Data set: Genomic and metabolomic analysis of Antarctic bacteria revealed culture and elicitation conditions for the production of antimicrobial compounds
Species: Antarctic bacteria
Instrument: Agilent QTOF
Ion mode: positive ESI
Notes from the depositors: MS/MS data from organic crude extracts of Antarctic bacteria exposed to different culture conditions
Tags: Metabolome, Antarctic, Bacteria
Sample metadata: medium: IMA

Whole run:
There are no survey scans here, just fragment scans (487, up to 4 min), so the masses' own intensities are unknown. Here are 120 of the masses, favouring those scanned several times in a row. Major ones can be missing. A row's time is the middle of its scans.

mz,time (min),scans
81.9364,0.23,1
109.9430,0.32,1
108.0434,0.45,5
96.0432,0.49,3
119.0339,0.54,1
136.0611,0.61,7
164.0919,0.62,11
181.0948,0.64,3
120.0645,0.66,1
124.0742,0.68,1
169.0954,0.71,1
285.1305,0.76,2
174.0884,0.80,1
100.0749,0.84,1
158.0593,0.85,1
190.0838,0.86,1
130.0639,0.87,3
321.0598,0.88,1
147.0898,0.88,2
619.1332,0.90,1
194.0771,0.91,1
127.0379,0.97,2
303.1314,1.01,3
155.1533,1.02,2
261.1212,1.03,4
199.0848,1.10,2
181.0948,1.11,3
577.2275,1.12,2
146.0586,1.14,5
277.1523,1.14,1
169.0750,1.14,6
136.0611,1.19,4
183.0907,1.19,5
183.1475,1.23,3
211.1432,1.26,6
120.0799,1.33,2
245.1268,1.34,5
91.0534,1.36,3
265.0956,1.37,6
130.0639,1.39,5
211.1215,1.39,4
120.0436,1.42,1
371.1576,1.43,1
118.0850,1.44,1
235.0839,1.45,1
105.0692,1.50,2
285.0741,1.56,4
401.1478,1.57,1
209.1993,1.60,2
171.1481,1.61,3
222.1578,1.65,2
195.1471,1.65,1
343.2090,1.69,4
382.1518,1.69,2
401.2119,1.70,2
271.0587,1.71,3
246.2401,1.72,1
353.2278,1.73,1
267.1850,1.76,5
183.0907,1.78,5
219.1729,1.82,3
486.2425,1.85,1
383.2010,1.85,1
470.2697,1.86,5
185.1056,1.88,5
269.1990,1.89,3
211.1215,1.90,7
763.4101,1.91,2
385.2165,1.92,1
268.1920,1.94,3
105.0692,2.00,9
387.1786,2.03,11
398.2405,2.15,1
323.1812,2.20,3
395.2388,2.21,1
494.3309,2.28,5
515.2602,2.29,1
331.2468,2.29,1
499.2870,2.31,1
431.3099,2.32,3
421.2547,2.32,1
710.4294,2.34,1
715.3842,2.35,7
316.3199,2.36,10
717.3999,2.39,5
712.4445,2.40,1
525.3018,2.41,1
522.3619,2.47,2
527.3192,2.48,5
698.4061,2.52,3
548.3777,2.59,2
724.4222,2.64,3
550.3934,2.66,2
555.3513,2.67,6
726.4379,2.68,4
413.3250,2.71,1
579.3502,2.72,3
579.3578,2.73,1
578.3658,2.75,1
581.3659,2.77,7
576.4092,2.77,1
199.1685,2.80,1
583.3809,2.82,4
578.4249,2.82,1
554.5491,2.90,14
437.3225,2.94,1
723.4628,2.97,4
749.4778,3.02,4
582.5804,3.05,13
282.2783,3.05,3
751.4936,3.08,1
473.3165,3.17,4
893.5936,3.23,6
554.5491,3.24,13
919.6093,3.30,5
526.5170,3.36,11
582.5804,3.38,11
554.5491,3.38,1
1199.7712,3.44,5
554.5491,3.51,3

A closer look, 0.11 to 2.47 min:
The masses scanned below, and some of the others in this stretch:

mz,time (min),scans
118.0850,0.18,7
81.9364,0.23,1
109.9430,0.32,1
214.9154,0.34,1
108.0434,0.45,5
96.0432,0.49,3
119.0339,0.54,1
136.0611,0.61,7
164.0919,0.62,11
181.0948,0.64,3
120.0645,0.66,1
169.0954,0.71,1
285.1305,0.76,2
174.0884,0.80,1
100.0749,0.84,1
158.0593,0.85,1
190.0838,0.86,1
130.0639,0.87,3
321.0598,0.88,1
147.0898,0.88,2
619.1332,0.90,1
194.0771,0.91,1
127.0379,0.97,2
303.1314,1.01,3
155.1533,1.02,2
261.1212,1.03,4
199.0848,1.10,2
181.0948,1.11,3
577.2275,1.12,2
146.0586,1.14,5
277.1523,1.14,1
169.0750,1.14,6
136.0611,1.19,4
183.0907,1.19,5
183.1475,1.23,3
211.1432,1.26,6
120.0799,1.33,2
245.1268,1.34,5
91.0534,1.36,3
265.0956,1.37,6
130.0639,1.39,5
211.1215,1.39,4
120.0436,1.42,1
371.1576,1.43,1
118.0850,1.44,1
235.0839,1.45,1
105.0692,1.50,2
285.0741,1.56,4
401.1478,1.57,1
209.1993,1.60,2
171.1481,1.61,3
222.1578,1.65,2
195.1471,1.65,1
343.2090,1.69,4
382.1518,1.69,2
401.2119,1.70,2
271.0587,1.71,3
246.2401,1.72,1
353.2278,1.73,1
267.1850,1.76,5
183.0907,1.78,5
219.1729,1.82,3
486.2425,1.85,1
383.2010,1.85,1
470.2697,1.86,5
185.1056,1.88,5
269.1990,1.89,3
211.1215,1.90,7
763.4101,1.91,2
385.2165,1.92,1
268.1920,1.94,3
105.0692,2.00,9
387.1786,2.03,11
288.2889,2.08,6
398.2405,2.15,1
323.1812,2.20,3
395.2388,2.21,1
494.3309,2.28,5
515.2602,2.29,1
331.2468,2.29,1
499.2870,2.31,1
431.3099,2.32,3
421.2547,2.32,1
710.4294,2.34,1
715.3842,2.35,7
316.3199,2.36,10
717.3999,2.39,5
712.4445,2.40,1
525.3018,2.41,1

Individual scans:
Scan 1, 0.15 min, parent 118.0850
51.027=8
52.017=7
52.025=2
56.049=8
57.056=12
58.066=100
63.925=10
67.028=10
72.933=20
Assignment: Ion formula probably C5H12NO2+. Estimated probability 0.87. Class: Carboxylic acids and derivatives.
Annotated peaks: 58.066 = C3H8N+ (C2H4O2 lost) | 56.049 = C3H6N+ (C2H6O2 lost) | 52.017 = C3H2N+

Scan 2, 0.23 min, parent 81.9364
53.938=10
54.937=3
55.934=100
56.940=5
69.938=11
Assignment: Reads as inorganic or metal-containing ion. Estimated probability 0.80.

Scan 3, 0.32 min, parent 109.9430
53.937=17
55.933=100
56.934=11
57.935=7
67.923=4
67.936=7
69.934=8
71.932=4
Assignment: Reads as inorganic or metal-containing ion. Estimated probability 0.80.

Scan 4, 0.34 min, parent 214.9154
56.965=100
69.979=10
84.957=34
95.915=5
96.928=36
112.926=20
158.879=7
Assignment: Reads as inorganic or metal-containing ion. Estimated probability 0.80.

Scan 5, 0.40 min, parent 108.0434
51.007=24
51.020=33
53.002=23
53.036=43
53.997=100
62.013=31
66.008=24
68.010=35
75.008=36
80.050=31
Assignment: Composition C6H6NO+; not identified further. A better scan would help confirm this. Some main peaks are unassigned, so the spectrum may be mixed.

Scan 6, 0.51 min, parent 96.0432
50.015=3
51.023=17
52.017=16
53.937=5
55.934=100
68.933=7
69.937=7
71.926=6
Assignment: Ion formula probably C5H6NO+. Some main peaks are unassigned, so the spectrum may be mixed.

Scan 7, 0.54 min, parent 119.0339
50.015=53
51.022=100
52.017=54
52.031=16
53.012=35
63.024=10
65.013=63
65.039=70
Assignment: Ion formula probably C5H3N4+. A better scan would help confirm this. Estimated probability 0.69.
Annotated peaks: 65.013 = C3HN2+ (C2H2N2 lost) | 53.012 = C2HN2+ (C3H2N2 lost) | 52.017 = C3H2N+ (C2HN3 lost)

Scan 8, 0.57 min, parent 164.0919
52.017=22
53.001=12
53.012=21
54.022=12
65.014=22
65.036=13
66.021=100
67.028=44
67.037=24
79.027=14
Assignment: [M+H]+ of C7H9N5; best candidate, uncertain: 6-dimethylaminopurine, CN(C)c1ncnc2nc[nH]c12. Estimated probability 0.68.
Annotated peaks: 67.028 = C3H3N2+ (C4H7N3 lost) | 65.014 = C3HN2+ (C4H9N3 lost) | 53.012 = C2HN2+ | 52.017 = C3H2N+
Candidates for C7H9N5 [M+H]+, with the chance of each: 6-dimethylaminopurine, CN(C)c1ncnc2nc[nH]c12 (68%) | N,N-dimethylpurin-9-amine, CN(C)n1cnc2cncnc21 (5%) | not listed (27%)

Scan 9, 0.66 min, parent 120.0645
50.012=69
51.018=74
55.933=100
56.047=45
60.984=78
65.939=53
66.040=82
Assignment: Ion formula probably C4H10NO3+. Some main peaks are unassigned, so the spectrum may be mixed.

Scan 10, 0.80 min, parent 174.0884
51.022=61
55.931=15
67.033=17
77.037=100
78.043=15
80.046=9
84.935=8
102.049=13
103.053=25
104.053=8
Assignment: Likely formula C9H13NO ([M+Na]+, ion C9H13NNaO+). Another ion of the same compound would help confirm this. Estimated probability 0.83.
Annotated peaks: 80.046 = C3H7NNa+ (C6H6O lost)

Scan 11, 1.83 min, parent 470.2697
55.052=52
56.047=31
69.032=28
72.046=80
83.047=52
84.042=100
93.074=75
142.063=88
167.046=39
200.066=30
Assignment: Fragments with one fitting formula: 72.046 C3H6NO+, 55.052 C4H7+.

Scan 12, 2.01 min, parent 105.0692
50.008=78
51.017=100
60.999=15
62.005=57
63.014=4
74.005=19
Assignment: Composition C8H9+; not identified further. Some main peaks are unassigned, so the spectrum may be mixed.

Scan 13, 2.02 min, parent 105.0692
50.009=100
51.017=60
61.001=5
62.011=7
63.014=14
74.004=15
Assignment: Composition C8H9+; not identified further. Some main peaks are unassigned, so the spectrum may be mixed.

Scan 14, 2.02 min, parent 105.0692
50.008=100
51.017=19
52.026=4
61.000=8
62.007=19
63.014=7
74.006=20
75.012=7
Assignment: Composition C8H9+; not identified further. Some main peaks are unassigned, so the spectrum may be mixed.

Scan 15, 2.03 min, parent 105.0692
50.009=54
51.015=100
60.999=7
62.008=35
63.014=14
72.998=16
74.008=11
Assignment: Composition C8H9+; not identified further. Some main peaks are unassigned, so the spectrum may be mixed.

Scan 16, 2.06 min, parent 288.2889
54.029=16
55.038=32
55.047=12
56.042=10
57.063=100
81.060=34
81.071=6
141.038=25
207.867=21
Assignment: Ion formula probably C17H38NO2+. Some main peaks are unassigned, so the spectrum may be mixed.

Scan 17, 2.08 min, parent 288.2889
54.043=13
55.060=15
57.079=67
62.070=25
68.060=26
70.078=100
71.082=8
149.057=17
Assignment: Ion formula probably C17H38NO2+. A better scan would help confirm this. Some main peaks are unassigned, so the spectrum may be mixed.

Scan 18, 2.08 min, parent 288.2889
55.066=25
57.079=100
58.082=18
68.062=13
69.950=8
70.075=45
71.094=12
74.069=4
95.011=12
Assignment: Composition C17H38NO2+; not identified further. A better scan would help confirm this. Some main peaks are unassigned, so the spectrum may be mixed.

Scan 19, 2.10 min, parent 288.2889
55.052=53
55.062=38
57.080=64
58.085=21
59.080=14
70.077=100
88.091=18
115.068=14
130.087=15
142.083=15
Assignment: Composition C17H38NO2+; not identified further. A better scan would help confirm this. Some main peaks are unassigned, so the spectrum may be mixed.

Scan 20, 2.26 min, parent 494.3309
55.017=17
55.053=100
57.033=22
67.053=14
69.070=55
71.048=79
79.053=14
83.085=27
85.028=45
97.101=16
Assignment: Likely formula C24H44O9 ([M+NH4]+, ion C24H48NO9+). Estimated probability 0.98.
Annotated peaks: 97.101 = C7H13+ | 85.028 = C4H5O2+ | 83.085 = C6H11+ | 79.053 = C6H7+ | 71.048 = C4H7O+ | 69.070 = C5H9+ | 67.053 = C5H7+ | 57.033 = C3H5O+ | 55.053 = C4H7+ | 55.017 = C3H3O+

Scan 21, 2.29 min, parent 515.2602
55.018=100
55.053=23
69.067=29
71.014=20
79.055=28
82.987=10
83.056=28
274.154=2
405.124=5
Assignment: Elutes with scan 20, and the two masses fit one molecule, C24H44O9, as [M+NH4]+ there and [M+K]+ here. The ion is then C24H44KO9+.
Annotated peaks: 79.055 = C6H7+ | 71.014 = C3H3O2+ | 55.053 = C4H7+ | 55.018 = C3H3O+

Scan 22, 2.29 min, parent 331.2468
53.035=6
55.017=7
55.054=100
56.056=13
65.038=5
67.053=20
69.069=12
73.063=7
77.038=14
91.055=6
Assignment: Likely formula C18H34O5 ([M+H]+, ion C18H35O5+). Estimated probability 0.86.
Annotated peaks: 91.055 = C7H7+ | 77.038 = C6H5+ | 69.069 = C5H9+ | 67.053 = C5H7+ | 65.038 = C5H5+ | 55.054 = C4H7+ | 55.017 = C3H3O+
Candidates for C18H34O5 [M+H]+, with the chance of each: 9-(9-hydroxynonoxy)-9-oxononanoic acid, O=C(O)CCCCCCCC(=O)OCCCCCCCCCO (10%) | 9-(9-hydroxynonanoyloxy)nonanoic acid, O=C(O)CCCCCCCCOC(=O)CCCCCCCCO (6%) | 10-(8-hydroxyoctoxy)-10-oxodecanoic acid, O=C(O)CCCCCCCCC(=O)OCCCCCCCCO (6%) | O=C(O)CCCCCCC(=O)OCCCCCCCCCCO (in silico) (4%) | not listed (74%)

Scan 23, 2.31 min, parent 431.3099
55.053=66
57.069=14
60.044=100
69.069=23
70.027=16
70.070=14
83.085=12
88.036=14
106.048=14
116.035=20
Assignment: Ion formula probably C22H43N2O6+. Estimated probability 0.83.
Annotated peaks: 116.035 = C4H6NO3+ | 106.048 = C3H8NO3+ | 83.085 = C6H11+ | 69.069 = C5H9+ | 60.044 = C2H6NO+ | 57.069 = C4H9+ | 55.053 = C4H7+

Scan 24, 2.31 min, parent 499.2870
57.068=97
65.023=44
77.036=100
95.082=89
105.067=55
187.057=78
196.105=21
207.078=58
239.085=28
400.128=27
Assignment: Appears at about the same time as scan 20, and together they fit one molecule, C24H44O9, as [M+NH4]+ there and [M+Na]+ here. The ion is then C24H44NaO9+.
Annotated peaks: 187.057 = C6H12NaO5+ | 65.023 = CH5O3+ | 57.068 = C4H9+

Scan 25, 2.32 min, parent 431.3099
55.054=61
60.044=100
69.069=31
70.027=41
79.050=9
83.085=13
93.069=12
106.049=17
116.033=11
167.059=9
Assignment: Ion formula probably C22H43N2O6+. Estimated probability 0.83.
Annotated peaks: 167.059 = C11H7N2+ | 116.033 = C4H6NO3+ | 106.049 = C3H8NO3+ | 93.069 = C7H9+ | 83.085 = C6H11+ | 70.027 = C3H4NO+ | 69.069 = C5H9+ | 60.044 = C2H6NO+ | 55.054 = C4H7+

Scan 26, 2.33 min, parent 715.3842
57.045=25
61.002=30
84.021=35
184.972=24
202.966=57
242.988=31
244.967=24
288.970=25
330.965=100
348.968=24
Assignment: Fragments with one fitting formula: 57.045 C2H5N2+.

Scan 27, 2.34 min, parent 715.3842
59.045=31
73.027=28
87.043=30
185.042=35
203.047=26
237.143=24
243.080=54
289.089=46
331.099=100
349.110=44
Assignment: Tentative formulas, best first: C34H60NaO14+, score 0.12. Fragments with one fitting formula: 87.043 C4H7O2+, 73.027 C3H5O2+.

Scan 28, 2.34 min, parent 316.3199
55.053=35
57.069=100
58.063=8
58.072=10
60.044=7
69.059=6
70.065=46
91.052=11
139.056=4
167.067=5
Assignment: [M+H]+ of C19H41NO2; a weak lead is 2-[2-hydroxyethyl(pentadecyl)amino]ethanol, CCCCCCCCCCCCCCCN(CCO)CCO or something close to it. Estimated probability 0.53. Class: Organonitrogen compounds.
Annotated peaks: 70.065 = C4H8N+ | 60.044 = C2H6NO+ | 58.063 = C3H8N+ | 57.069 = C4H9+ | 55.053 = C4H7+

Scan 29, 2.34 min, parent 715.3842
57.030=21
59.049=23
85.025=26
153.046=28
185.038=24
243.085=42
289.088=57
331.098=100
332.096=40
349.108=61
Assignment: Fragments with one fitting formula: 59.049 C3H7O+.

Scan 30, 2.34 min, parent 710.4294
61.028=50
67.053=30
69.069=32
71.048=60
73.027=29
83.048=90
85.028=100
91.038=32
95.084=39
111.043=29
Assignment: Ion formula probably C33H61N5NaO10+. Another ion of the same compound would help confirm this. Estimated probability 0.66.
Annotated peaks: 91.038 = C3H7O3+ | 85.028 = C4H5O2+ | 83.048 = C5H7O+ | 71.048 = C4H7O+ | 69.069 = C5H9+ | 61.028 = C2H5O2+

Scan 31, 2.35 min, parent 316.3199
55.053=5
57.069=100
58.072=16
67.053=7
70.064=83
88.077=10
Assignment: [M+H]+ of C19H41NO2; a weak lead is 2-[2-hydroxyethyl(pentadecyl)amino]ethanol, CCCCCCCCCCCCCCCN(CCO)CCO or something close to it. Estimated probability 0.56. Class: Organonitrogen compounds.
Annotated peaks: 88.077 = C4H10NO+ | 70.064 = C4H8N+ | 67.053 = C5H7+ | 57.069 = C4H9+ | 55.053 = C4H7+

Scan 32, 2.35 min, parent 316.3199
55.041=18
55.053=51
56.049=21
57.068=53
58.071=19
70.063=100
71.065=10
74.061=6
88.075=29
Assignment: [M+H]+ of C19H41NO2; a weak lead is 2-[2-hydroxyethyl(pentadecyl)amino]ethanol, CCCCCCCCCCCCCCCN(CCO)CCO or something close to it. Estimated probability 0.54. Class: Organonitrogen compounds.
Annotated peaks: 88.075 = C4H10NO+ | 70.063 = C4H8N+ | 57.068 = C4H9+ | 56.049 = C3H6N+ | 55.053 = C4H7+

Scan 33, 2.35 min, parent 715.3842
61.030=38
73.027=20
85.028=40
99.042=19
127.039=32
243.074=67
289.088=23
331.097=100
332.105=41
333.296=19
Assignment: Fragments with one fitting formula: 73.027 C3H5O2+.

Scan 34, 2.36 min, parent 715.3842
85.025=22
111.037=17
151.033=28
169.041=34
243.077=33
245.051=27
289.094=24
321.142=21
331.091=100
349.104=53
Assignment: Unknown.

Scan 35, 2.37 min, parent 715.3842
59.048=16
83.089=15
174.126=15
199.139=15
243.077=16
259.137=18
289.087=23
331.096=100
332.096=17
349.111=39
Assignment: Fragments with one fitting formula: 59.048 C3H7O+.

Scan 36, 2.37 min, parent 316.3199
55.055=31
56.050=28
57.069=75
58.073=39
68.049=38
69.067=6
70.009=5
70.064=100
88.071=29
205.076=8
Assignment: [M+H]+ of C19H41NO2; a weak lead is 2-[2-hydroxyethyl(pentadecyl)amino]ethanol, CCCCCCCCCCCCCCCN(CCO)CCO or something close to it. Estimated probability 0.55. Class: Organonitrogen compounds.
Annotated peaks: 70.064 = C4H8N+ | 68.049 = C4H6N+ | 57.069 = C4H9+ | 56.050 = C3H6N+ | 55.055 = C4H7+

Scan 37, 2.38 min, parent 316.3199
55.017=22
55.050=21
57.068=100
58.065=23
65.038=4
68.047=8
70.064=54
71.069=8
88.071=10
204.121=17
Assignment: [M+H]+ of C19H41NO2; a weak lead is 2-[2-hydroxyethyl(pentadecyl)amino]ethanol, CCCCCCCCCCCCCCCN(CCO)CCO or something close to it. Estimated probability 0.53.
Annotated peaks: 70.064 = C4H8N+ | 65.038 = C5H5+ | 58.065 = C3H8N+ | 57.068 = C4H9+ | 55.017 = C3H3O+

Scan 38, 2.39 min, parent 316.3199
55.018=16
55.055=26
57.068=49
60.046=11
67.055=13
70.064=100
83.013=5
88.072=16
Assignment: [M+H]+ of C19H41NO2; a weak lead is 2-[2-hydroxyethyl(pentadecyl)amino]ethanol, CCCCCCCCCCCCCCCN(CCO)CCO or something close to it. Estimated probability 0.53. Class: Organonitrogen compounds.
Annotated peaks: 70.064 = C4H8N+ | 67.055 = C5H7+ | 60.046 = C2H6NO+ | 57.068 = C4H9+ | 55.055 = C4H7+ | 55.018 = C3H3O+

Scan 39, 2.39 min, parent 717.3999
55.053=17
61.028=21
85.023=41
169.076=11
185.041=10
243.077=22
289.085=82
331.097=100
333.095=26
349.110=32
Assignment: Fragments with one fitting formula: 61.028 C2H5O2+, 55.053 C4H7+.

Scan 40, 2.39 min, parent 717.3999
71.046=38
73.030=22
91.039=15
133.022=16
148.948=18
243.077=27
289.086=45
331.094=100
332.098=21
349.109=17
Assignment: Fragments with one fitting formula: 91.039 C3H7O3+, 73.030 C3H5O2+.

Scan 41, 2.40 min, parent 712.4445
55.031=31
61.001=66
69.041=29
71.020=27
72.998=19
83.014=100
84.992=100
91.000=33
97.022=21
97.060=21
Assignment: Unassigned.

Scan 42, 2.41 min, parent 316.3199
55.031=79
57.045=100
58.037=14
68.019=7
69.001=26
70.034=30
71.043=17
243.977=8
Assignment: Ion formula probably C19H42NO2+. Some main peaks are unassigned, so the spectrum may be mixed.

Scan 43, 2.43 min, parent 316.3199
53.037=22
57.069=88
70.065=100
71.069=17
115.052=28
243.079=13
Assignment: Likely formula C19H41NO2 ([M+H]+, ion C19H42NO2+). Estimated probability 0.73.
Annotated peaks: 70.065 = C4H8N+ | 57.069 = C4H9+ | 53.037 = C4H5+

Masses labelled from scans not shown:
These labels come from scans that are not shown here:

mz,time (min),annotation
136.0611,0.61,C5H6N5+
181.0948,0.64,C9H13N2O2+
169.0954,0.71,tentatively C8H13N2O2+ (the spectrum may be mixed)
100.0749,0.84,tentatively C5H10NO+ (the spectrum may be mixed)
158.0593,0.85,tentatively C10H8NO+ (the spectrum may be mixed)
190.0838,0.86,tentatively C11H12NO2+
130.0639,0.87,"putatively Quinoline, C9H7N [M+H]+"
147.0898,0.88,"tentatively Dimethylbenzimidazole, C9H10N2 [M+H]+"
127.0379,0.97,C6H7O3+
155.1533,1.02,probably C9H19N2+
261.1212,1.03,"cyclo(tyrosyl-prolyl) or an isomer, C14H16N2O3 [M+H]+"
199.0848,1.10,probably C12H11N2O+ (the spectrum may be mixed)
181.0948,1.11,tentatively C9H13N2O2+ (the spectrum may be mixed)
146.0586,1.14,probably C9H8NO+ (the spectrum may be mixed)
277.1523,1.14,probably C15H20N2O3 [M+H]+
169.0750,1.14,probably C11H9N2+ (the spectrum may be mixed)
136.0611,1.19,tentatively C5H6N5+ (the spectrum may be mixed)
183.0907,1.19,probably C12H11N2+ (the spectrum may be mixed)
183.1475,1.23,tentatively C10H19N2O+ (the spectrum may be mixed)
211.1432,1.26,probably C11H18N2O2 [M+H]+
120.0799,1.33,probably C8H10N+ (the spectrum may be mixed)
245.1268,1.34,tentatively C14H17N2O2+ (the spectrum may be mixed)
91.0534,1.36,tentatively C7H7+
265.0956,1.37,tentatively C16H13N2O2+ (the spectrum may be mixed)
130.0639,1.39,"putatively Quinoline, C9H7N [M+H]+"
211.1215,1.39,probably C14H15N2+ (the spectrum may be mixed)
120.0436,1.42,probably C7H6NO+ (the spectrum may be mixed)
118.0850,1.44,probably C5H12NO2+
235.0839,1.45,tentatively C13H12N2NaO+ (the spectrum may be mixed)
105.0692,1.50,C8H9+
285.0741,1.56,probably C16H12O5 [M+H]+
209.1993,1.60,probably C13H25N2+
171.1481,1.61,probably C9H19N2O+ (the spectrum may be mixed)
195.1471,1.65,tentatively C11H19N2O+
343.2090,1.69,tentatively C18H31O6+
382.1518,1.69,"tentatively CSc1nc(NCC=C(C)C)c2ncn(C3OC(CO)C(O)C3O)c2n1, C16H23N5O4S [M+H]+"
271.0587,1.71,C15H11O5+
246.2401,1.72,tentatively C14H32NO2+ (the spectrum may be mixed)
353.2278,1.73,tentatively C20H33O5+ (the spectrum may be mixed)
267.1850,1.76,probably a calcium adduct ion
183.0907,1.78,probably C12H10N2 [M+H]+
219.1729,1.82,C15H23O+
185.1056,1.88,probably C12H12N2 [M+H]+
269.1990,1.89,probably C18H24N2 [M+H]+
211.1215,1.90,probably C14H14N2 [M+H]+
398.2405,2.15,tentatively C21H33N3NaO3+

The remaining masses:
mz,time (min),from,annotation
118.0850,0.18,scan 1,tentatively C5H12NO2+
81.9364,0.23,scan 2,probably an inorganic or metal-containing ion
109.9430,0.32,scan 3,probably an inorganic or metal-containing ion
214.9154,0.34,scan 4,probably an inorganic or metal-containing ion
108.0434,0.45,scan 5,probably C6H6NO+ (the spectrum may be mixed)
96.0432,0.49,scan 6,tentatively C5H6NO+ (the spectrum may be mixed)
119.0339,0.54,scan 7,tentatively C5H3N4+
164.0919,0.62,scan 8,"tentatively 6-dimethylaminopurine, C7H9N5 [M+H]+"
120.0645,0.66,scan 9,tentatively C4H10NO3+ (the spectrum may be mixed)
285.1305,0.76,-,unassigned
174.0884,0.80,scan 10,probably C9H13NO [M+Na]+
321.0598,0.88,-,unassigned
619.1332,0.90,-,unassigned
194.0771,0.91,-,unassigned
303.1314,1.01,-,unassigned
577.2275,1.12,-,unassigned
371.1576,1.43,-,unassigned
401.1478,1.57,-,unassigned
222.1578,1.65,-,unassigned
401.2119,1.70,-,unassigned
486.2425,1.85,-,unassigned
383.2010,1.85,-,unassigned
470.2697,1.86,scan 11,unassigned
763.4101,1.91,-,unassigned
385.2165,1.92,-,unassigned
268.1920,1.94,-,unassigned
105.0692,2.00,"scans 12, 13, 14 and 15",probably C8H9+ (the spectrum may be mixed)
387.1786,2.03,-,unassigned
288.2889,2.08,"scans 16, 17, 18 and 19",tentatively C17H38NO2+ (the spectrum may be mixed)
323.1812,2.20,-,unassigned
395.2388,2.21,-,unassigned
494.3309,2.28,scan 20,probably C24H44O9 [M+NH4]+
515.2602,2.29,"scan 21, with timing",probably [M+K]+ of the molecule that gives 494.3309 (C24H44O9)
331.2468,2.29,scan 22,probably C18H34O5 [M+H]+
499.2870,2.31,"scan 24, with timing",probably [M+Na]+ of the molecule that gives 494.3309 (C24H44O9)
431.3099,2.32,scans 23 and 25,tentatively C22H43N2O6+
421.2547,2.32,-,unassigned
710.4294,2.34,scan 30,tentatively C33H61N5NaO10+
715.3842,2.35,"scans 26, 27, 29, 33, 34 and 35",unassigned
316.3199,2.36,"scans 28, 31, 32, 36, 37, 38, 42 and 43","tentatively 2-[2-hydroxyethyl(pentadecyl)amino]ethanol or an isomer, C19H41NO2 [M+H]+, usually a lab contaminant"
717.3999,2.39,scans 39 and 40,unassigned
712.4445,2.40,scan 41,unassigned
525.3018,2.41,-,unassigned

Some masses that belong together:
- At 2.28 min, 3 masses probably come from one molecule, C24H44O9: 494.3309 [M+NH4]+, 499.2870 [M+Na]+ and 515.2602 [M+K]+.